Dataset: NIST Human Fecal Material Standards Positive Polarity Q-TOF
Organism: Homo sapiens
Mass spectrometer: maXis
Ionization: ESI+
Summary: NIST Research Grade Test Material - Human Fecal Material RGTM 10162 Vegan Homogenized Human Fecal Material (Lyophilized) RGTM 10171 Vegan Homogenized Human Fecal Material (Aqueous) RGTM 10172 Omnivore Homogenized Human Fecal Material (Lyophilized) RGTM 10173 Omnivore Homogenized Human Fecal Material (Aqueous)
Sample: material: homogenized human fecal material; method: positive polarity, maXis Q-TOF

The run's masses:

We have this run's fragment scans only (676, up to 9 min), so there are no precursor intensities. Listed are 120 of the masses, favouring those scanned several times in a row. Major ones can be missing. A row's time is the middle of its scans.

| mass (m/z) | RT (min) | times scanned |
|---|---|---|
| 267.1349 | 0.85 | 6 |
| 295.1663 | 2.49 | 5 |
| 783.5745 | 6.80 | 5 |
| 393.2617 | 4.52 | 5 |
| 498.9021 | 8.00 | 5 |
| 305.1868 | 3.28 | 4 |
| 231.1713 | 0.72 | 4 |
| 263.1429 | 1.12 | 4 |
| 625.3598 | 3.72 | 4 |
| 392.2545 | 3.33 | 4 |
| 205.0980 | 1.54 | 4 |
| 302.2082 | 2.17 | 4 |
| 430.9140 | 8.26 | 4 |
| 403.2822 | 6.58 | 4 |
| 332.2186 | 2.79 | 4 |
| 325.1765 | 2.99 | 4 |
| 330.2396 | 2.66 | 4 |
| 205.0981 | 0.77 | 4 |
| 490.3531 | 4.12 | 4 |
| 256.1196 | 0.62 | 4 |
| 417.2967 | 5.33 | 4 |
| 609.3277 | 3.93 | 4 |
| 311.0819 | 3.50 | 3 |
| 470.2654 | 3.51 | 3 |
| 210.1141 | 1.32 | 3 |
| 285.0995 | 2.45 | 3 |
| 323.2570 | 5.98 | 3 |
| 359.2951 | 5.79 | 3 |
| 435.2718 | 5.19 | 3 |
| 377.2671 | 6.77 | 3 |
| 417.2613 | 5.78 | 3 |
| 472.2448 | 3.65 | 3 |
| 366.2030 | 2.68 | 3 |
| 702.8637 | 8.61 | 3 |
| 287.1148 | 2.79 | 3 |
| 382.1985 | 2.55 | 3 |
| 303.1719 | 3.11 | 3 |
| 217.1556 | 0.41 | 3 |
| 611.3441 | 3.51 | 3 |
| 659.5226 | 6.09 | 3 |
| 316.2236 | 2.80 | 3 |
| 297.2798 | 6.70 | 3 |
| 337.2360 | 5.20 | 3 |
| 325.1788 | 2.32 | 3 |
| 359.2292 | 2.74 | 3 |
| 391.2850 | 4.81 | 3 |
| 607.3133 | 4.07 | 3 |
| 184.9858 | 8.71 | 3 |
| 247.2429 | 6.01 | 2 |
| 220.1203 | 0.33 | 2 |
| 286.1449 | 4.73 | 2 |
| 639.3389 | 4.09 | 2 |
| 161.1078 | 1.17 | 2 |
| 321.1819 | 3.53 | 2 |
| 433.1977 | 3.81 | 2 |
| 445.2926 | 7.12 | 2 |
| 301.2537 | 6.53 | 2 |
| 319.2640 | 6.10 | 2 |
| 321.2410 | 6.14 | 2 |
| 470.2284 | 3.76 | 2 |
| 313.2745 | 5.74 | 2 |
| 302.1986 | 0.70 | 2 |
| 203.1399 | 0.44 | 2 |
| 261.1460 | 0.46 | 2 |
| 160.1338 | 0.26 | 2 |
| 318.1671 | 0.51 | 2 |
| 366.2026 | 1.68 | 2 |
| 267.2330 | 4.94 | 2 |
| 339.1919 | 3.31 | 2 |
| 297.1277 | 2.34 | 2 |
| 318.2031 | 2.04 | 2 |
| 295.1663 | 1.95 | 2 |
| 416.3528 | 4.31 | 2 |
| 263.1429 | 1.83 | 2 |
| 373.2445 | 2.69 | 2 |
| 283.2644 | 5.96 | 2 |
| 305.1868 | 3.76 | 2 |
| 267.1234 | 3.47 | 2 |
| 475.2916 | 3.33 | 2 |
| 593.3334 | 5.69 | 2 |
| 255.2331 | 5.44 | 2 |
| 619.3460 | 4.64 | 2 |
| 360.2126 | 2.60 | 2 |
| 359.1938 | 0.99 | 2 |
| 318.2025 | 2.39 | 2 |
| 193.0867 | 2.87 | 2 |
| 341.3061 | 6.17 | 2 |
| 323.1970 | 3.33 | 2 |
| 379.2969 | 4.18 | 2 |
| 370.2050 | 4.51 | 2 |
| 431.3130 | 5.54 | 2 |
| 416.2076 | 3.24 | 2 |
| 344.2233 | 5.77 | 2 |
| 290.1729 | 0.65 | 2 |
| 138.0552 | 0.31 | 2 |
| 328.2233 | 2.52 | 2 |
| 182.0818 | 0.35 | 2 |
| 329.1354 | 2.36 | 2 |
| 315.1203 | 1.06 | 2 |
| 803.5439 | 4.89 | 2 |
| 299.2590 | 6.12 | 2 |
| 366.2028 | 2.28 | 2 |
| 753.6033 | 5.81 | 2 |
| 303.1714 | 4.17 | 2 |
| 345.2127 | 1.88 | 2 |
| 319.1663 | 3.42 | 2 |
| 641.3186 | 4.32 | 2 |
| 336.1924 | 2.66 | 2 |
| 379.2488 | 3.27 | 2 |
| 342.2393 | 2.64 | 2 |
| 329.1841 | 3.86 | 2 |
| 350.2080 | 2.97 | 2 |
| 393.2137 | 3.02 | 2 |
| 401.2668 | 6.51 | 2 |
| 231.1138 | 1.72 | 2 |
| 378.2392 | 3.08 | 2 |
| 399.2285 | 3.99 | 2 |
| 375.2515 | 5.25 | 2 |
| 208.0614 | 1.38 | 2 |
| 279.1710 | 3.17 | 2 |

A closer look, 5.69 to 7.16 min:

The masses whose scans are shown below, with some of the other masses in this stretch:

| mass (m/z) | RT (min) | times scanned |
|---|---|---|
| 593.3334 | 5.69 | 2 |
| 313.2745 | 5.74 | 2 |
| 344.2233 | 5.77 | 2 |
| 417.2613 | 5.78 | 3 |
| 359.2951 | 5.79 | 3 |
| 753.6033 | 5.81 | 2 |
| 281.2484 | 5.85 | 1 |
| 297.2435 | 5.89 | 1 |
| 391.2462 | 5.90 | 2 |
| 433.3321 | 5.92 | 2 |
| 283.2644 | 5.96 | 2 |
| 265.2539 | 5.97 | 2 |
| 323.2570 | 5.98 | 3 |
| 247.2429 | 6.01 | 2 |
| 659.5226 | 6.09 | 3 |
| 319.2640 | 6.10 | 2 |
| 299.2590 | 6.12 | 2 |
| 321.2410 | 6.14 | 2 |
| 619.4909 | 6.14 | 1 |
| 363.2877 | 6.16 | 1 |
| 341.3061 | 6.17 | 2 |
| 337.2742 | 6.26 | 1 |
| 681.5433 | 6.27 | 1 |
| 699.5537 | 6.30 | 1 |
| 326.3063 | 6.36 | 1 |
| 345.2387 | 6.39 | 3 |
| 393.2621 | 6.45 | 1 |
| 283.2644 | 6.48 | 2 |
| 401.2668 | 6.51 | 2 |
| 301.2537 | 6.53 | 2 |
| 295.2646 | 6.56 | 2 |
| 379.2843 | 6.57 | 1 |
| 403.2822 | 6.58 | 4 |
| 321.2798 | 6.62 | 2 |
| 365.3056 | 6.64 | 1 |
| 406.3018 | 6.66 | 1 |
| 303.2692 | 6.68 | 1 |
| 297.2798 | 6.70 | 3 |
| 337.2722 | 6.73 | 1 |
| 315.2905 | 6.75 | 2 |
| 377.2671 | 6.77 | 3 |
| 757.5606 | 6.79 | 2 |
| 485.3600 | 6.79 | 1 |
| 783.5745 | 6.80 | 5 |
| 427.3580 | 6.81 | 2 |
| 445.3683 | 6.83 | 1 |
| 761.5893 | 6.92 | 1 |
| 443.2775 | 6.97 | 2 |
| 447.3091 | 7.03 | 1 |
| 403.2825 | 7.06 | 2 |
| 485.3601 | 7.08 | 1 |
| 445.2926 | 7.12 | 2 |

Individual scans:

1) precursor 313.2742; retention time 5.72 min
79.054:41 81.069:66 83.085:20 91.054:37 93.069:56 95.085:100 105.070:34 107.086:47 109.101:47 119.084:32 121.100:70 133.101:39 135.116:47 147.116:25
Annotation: C19H37O3+; most likely C19H36O3 as [M+H]+. No structure assigned. Estimated probability 0.77.

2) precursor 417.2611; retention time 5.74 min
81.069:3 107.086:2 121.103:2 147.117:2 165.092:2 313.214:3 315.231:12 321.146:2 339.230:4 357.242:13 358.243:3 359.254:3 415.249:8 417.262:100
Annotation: C23H38NaO5+; most likely C23H38O5 as [M+Na]+. No structure assigned. This scan alone may not settle the call. Estimated probability 0.90.

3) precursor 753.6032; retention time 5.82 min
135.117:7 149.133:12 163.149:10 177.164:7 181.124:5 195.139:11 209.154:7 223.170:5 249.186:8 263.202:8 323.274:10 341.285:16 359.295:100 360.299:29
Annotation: Ion formula C48H81O6+; adduct and structure open. Estimated probability 1.00.

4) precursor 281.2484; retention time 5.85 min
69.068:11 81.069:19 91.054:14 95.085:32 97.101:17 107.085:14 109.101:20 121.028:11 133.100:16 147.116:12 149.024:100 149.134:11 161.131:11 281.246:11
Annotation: Assigned product ions: 133.100 C10H13+, 109.101 C8H13+, 107.085 C8H11+, 97.101 C7H13+, 95.085 C7H11+, 91.054 C7H7+. Ion formula C18H33O2+; adduct and structure open.

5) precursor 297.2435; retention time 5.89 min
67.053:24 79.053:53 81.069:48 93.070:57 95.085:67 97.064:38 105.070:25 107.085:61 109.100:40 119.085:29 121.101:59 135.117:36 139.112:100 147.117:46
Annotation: Tentatively the lipid FA 18:2;O (C18H32O3, [M+H]+). Estimated probability 0.53.

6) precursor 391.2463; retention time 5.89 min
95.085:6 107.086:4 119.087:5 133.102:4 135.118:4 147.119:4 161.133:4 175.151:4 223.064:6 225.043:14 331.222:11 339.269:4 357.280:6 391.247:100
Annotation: C21H36NaO5+; most likely C21H36O5 as [M+Na]+. No structure assigned.

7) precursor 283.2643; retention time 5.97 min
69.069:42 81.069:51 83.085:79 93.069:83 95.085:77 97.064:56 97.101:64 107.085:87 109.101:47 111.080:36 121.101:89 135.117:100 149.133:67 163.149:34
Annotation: Ion formula C18H35O2+; adduct and structure open. Estimated probability 1.00. Class: Fatty Acyls.

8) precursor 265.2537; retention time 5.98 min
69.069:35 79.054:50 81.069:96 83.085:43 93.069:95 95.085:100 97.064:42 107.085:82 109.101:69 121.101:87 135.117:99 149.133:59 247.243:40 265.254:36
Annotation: Assigned product ions: 135.117 C10H15+, 95.085 C7H11+, 93.069 C7H9+, 81.069 C6H9+. Ion formula C18H33O+; adduct and structure open. Estimated probability 1.00.

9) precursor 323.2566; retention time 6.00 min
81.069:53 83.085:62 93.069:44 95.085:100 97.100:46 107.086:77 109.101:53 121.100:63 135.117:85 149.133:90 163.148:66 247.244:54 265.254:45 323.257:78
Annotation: Peaks explained: 163.148 C12H19+, 149.133 C11H17+, 135.117 C10H15+, 107.086 C8H11+, 95.085 C7H11+, 83.085 C6H11+. Ion formula probably C18H36NaO3+. Estimated probability 0.75.
Chance of each structure for C18H36O3 [M+Na]+:
18-hydroxyoctadecanoic acid, O=C(O)CCCCCCCCCCCCCCCCCO, p=0.24
10(S)-Hydroxyoctadecanoic acid, CCCCCCCCC(O)CCCCCCCCC(=O)O, p=0.11
9-hydroxy-octadecanoate, CCCCCCCCCC(O)CCCCCCCC(=O)O, p=0.04
11-Hydroxystearic acid, CCCCCCCC(O)CCCCCCCCCC(=O)O, p=0.04
not listed, p=0.57

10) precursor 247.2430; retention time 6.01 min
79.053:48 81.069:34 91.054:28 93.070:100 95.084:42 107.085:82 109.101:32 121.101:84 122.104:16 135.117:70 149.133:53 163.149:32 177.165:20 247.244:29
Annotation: Assigned ions: 121.101 C9H13+, 107.085 C8H11+, 93.070 C7H9+. Ion formula C18H31+; adduct and structure open. Estimated probability 1.00.

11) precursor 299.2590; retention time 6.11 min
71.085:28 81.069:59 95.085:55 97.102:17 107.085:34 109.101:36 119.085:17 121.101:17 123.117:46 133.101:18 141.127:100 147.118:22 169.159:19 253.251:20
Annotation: Ion formula C18H35O3+; adduct and structure open. Estimated probability 1.00.

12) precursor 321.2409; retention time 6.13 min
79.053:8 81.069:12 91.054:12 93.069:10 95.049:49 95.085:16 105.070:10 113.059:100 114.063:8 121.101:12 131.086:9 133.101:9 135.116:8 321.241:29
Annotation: [M+Na]+ of C18H34O3; best candidate, uncertain: 10-Oxooctadecanoic acid, CCCCCCCCC(=O)CCCCCCCCC(=O)O. Estimated probability 0.59. Class: Fatty Acyls. This ion alone may not settle the call.

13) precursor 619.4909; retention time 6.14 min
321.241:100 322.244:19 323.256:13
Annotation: Appears at about the same time as scan 12, and together they fit one molecule, C18H34O3, as [M+Na]+ there and [2M+Na]+ here. So this ion is probably C36H68NaO6+.

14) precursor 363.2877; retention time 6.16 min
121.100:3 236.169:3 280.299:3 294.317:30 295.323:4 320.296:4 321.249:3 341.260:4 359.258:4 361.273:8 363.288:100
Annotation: Ion formula C21H40NaO3+; adduct and structure open. This ion alone may not settle the call.

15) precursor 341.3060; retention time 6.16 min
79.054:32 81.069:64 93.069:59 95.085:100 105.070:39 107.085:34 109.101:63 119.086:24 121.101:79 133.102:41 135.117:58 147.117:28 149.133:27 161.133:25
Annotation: Fragment formulas: 121.101 C9H13+, 109.101 C8H13+, 95.085 C7H11+, 81.069 C6H9+. Ion formula C21H41O3+; adduct and structure open. Estimated probability 0.99.

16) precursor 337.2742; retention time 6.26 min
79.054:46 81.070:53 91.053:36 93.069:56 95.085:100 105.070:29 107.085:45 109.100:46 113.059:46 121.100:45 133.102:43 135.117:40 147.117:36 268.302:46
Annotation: Ion formula C21H37O3+; adduct and structure open. Estimated probability 0.99.
Chance of each structure for C21H36O3 [M+H]+:
Pregnanetriol, CC(O)C1(O)CCC2C3CCC4CC(O)CCC4(C)C3CCC21C, p=0.36
COC1(OC)CCC2(C)C(CCC3C2CCC2(C)CCCC32O)C1, p=0.03
CC12CC(CO)C(O)CC1CCC1C2CCC2(C)C1CCC2(C)O, p=0.03
not listed, p=0.58

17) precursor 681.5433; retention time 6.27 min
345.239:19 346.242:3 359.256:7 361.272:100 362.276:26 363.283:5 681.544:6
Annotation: Ion formula probably C42H74NaO5+. This ion alone may not settle the call. Estimated probability 0.84.

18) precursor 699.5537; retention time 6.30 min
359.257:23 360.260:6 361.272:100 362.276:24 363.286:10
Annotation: Ion formula C42H76NaO6+; adduct and structure open. Estimated probability 0.99.

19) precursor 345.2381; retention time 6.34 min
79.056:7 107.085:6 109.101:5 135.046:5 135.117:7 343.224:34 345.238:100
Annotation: Fragments with one fitting formula: 135.117 C10H15+, 109.101 C8H13+, 107.085 C8H11+. Tentative formulas, best first: C17H33N2O5+ 0.10.

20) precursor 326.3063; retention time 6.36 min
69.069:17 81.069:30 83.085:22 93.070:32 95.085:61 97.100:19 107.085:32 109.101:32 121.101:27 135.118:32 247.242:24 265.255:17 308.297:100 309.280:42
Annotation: Losses from the precursor: NH3 to 309.280. Ion formula C20H40NO2+; adduct and structure open. Estimated probability 1.00. Class: Organonitrogen compounds.

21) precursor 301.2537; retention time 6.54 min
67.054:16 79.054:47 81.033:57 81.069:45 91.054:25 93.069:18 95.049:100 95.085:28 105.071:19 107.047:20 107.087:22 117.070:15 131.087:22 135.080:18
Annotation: Assigned ions: 95.049 C6H7O+, 81.033 C5H5O+, 79.054 C6H7+. Ion formula C21H33O+; adduct and structure open. Estimated probability 0.99.
Chance of each structure:
2-[(1E,8Z,11Z)-heptadeca-1,8,11-trienyl]furan, CCCCCC=CCC=CCCCCCC=Cc1ccco1 as [M+H]+, p=0.44
1,4-Epoxy-16-hydroxyheneicos-1,3,12,14-tetraene, CCCCCC(O)C=CC=CCCCCCCCc1ccco1 as [M+H-H2O]+, p=0.09
not listed, p=0.47

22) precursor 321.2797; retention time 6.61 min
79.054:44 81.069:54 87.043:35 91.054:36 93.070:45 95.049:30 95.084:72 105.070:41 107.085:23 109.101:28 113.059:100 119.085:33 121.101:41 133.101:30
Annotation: Ion formula C21H37O2+; adduct and structure open. Estimated probability 1.00.

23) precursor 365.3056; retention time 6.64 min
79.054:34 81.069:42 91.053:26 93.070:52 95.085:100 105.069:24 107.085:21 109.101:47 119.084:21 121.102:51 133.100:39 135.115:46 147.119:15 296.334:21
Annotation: Assigned ions: 95.085 C7H11+, 93.070 C7H9+. Ion formula C23H41O3+; adduct and structure open. Estimated probability 1.00.

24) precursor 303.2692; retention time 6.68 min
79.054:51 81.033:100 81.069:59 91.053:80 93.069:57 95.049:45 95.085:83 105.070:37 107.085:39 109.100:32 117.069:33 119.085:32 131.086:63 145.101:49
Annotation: Assigned ions: 95.085 C7H11+, 81.033 C5H5O+. Ion formula C21H35O+; adduct and structure open. Estimated probability 1.00.
Chance of each structure for C21H34O [M+H]+:
2-[(8Z,11Z)-heptadeca-8,11-dienyl]furan, CCCCCC=CCC=CCCCCCCCc1ccco1, p=0.11
not listed, p=0.89

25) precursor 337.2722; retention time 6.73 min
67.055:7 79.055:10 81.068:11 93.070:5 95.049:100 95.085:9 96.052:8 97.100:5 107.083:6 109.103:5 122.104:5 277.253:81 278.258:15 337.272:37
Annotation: C19H38NaO3+; most likely C19H38O3 as [M+Na]+. No structure assigned. This ion alone may not settle the call. Estimated probability 0.92.

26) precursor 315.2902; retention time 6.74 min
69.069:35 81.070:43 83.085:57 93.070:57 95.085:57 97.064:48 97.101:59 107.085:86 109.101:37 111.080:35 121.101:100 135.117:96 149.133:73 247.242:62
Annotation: Elutes with scan 25, and together they fit one molecule, C19H38O3, as [M+Na]+ there and [M+H]+ here. The ion is then C19H39O3+.

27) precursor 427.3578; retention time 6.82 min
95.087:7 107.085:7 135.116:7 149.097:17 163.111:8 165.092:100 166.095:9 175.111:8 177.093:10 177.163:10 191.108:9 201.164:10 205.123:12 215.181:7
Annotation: Fragment formulas: 165.092 C10H13O2+, 149.097 C10H13O+. Ion formula C29H47O2+; adduct and structure open. Estimated probability 0.97.

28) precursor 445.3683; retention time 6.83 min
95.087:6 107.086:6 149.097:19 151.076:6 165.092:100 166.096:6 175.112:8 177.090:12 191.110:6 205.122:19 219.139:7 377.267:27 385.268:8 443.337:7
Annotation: Assigned ions: 219.139 C14H19O2+, 205.122 C13H17O2+, 177.090 C11H13O2+, 175.112 C12H15O+, 165.092 C10H13O2+, 149.097 C10H13O+. Ion formula C29H49O3+; adduct and structure open. Estimated probability 1.00.
Chance of each structure for C29H48O3 [M+H]+:
Cc1c(C)c2c(c(C)c1O)CC(=O)C(C)(CCCC(C)CCCC(C)CCCC(C)C)O2, p=0.07
Cc1c(C)c2c(c(C)c1O)CCC(C)(CCCC(C)CCCC(C)CCCC(C)C=O)O2 (in silico), p=0.05
not listed, p=0.88

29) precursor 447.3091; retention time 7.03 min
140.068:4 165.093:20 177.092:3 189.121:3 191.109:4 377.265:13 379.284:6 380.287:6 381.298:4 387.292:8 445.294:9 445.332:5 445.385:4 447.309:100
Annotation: Unknown.

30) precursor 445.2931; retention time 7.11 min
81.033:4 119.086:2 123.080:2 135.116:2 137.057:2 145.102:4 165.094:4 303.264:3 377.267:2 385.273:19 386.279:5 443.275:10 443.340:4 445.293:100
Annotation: Losses from the precursor: C2H4O2 to 385.273. C25H42NaO5+; most likely C25H42O5 as [M+Na]+. No structure assigned. This scan alone may not settle the call. Estimated probability 0.90.

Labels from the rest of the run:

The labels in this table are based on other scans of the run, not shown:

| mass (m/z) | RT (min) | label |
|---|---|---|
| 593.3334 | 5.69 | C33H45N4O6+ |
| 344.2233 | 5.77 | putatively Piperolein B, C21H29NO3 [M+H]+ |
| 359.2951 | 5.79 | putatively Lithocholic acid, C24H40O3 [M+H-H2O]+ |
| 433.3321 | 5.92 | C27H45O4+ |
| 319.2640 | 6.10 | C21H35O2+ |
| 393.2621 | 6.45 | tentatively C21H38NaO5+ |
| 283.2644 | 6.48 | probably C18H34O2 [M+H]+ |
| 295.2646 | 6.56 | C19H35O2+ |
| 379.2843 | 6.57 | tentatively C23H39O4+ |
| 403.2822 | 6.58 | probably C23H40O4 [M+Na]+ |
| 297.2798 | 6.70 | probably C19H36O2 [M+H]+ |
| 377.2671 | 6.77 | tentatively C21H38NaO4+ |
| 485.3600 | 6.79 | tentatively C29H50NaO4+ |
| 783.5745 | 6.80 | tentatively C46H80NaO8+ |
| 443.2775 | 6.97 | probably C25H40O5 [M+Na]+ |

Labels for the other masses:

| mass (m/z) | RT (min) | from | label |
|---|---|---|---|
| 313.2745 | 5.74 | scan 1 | probably C19H36O3 [M+H]+ |
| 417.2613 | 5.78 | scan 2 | probably C23H38O5 [M+Na]+ |
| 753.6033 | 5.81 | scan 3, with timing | probably [2M+H]+ of the molecule that gives 359.2951 (putatively Lithocholic acid) |
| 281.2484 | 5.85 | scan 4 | probably C18H33O2+ |
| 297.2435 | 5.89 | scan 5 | tentatively FA 18:2;O, C18H32O3 [M+H]+ |
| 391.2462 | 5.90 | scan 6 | probably C21H36O5 [M+Na]+ |
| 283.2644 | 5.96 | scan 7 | C18H35O2+ |
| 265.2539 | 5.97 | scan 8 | C18H33O+ |
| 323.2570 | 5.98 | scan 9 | tentatively C18H36NaO3+ |
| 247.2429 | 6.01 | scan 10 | C18H31+ |
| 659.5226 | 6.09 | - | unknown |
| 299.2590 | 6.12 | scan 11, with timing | probably [M+H]+ of the molecule that gives 321.2410 (tentatively 10-Oxooctadecanoic acid) |
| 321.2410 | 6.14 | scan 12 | tentatively 10-Oxooctadecanoic acid, C18H34O3 [M+Na]+ |
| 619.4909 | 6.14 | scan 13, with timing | probably [2M+Na]+ of the molecule that gives 321.2410 (tentatively 10-Oxooctadecanoic acid) |
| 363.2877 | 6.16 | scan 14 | probably C21H40NaO3+ |
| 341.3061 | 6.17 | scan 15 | C21H41O3+ |
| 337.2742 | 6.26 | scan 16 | C21H37O3+ |
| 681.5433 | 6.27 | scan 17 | tentatively C42H74NaO5+ |
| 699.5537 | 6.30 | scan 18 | C42H76NaO6+ |
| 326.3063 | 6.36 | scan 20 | C20H40NO2+ |
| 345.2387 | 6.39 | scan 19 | unknown |
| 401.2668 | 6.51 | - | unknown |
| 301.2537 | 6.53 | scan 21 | C21H33O+ |
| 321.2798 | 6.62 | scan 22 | C21H37O2+ |
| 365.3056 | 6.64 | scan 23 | C23H41O3+ |
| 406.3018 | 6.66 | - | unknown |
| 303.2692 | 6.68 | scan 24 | C21H35O+ |
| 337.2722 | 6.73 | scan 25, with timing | probably [M+Na]+ of the molecule that gives 315.2905 (C19H38O3) |
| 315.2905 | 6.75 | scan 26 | probably C19H38O3 [M+H]+ |
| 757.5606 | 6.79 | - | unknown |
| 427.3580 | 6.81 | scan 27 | C29H47O2+ |
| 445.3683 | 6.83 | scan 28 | C29H49O3+ |
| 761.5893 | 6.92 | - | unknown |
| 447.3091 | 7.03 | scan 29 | unknown |
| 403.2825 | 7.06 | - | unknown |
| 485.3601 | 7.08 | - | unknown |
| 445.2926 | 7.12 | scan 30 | probably C25H42O5 [M+Na]+ |

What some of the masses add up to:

- At 5.79 min, 2 masses probably come from one molecule, putatively Lithocholic acid (C24H40O3): 359.2951 [M+H-H2O]+ and 753.6033 [2M+H]+.
- At 6.14 min, 3 masses probably come from one molecule, tentatively 10-Oxooctadecanoic acid (C18H34O3): 321.2410 [M+Na]+, 299.2590 [M+H]+ and 619.4909 [2M+Na]+.
- At 6.75 min, 2 masses probably come from one molecule, C19H38O3: 315.2905 [M+H]+ and 337.2722 [M+Na]+.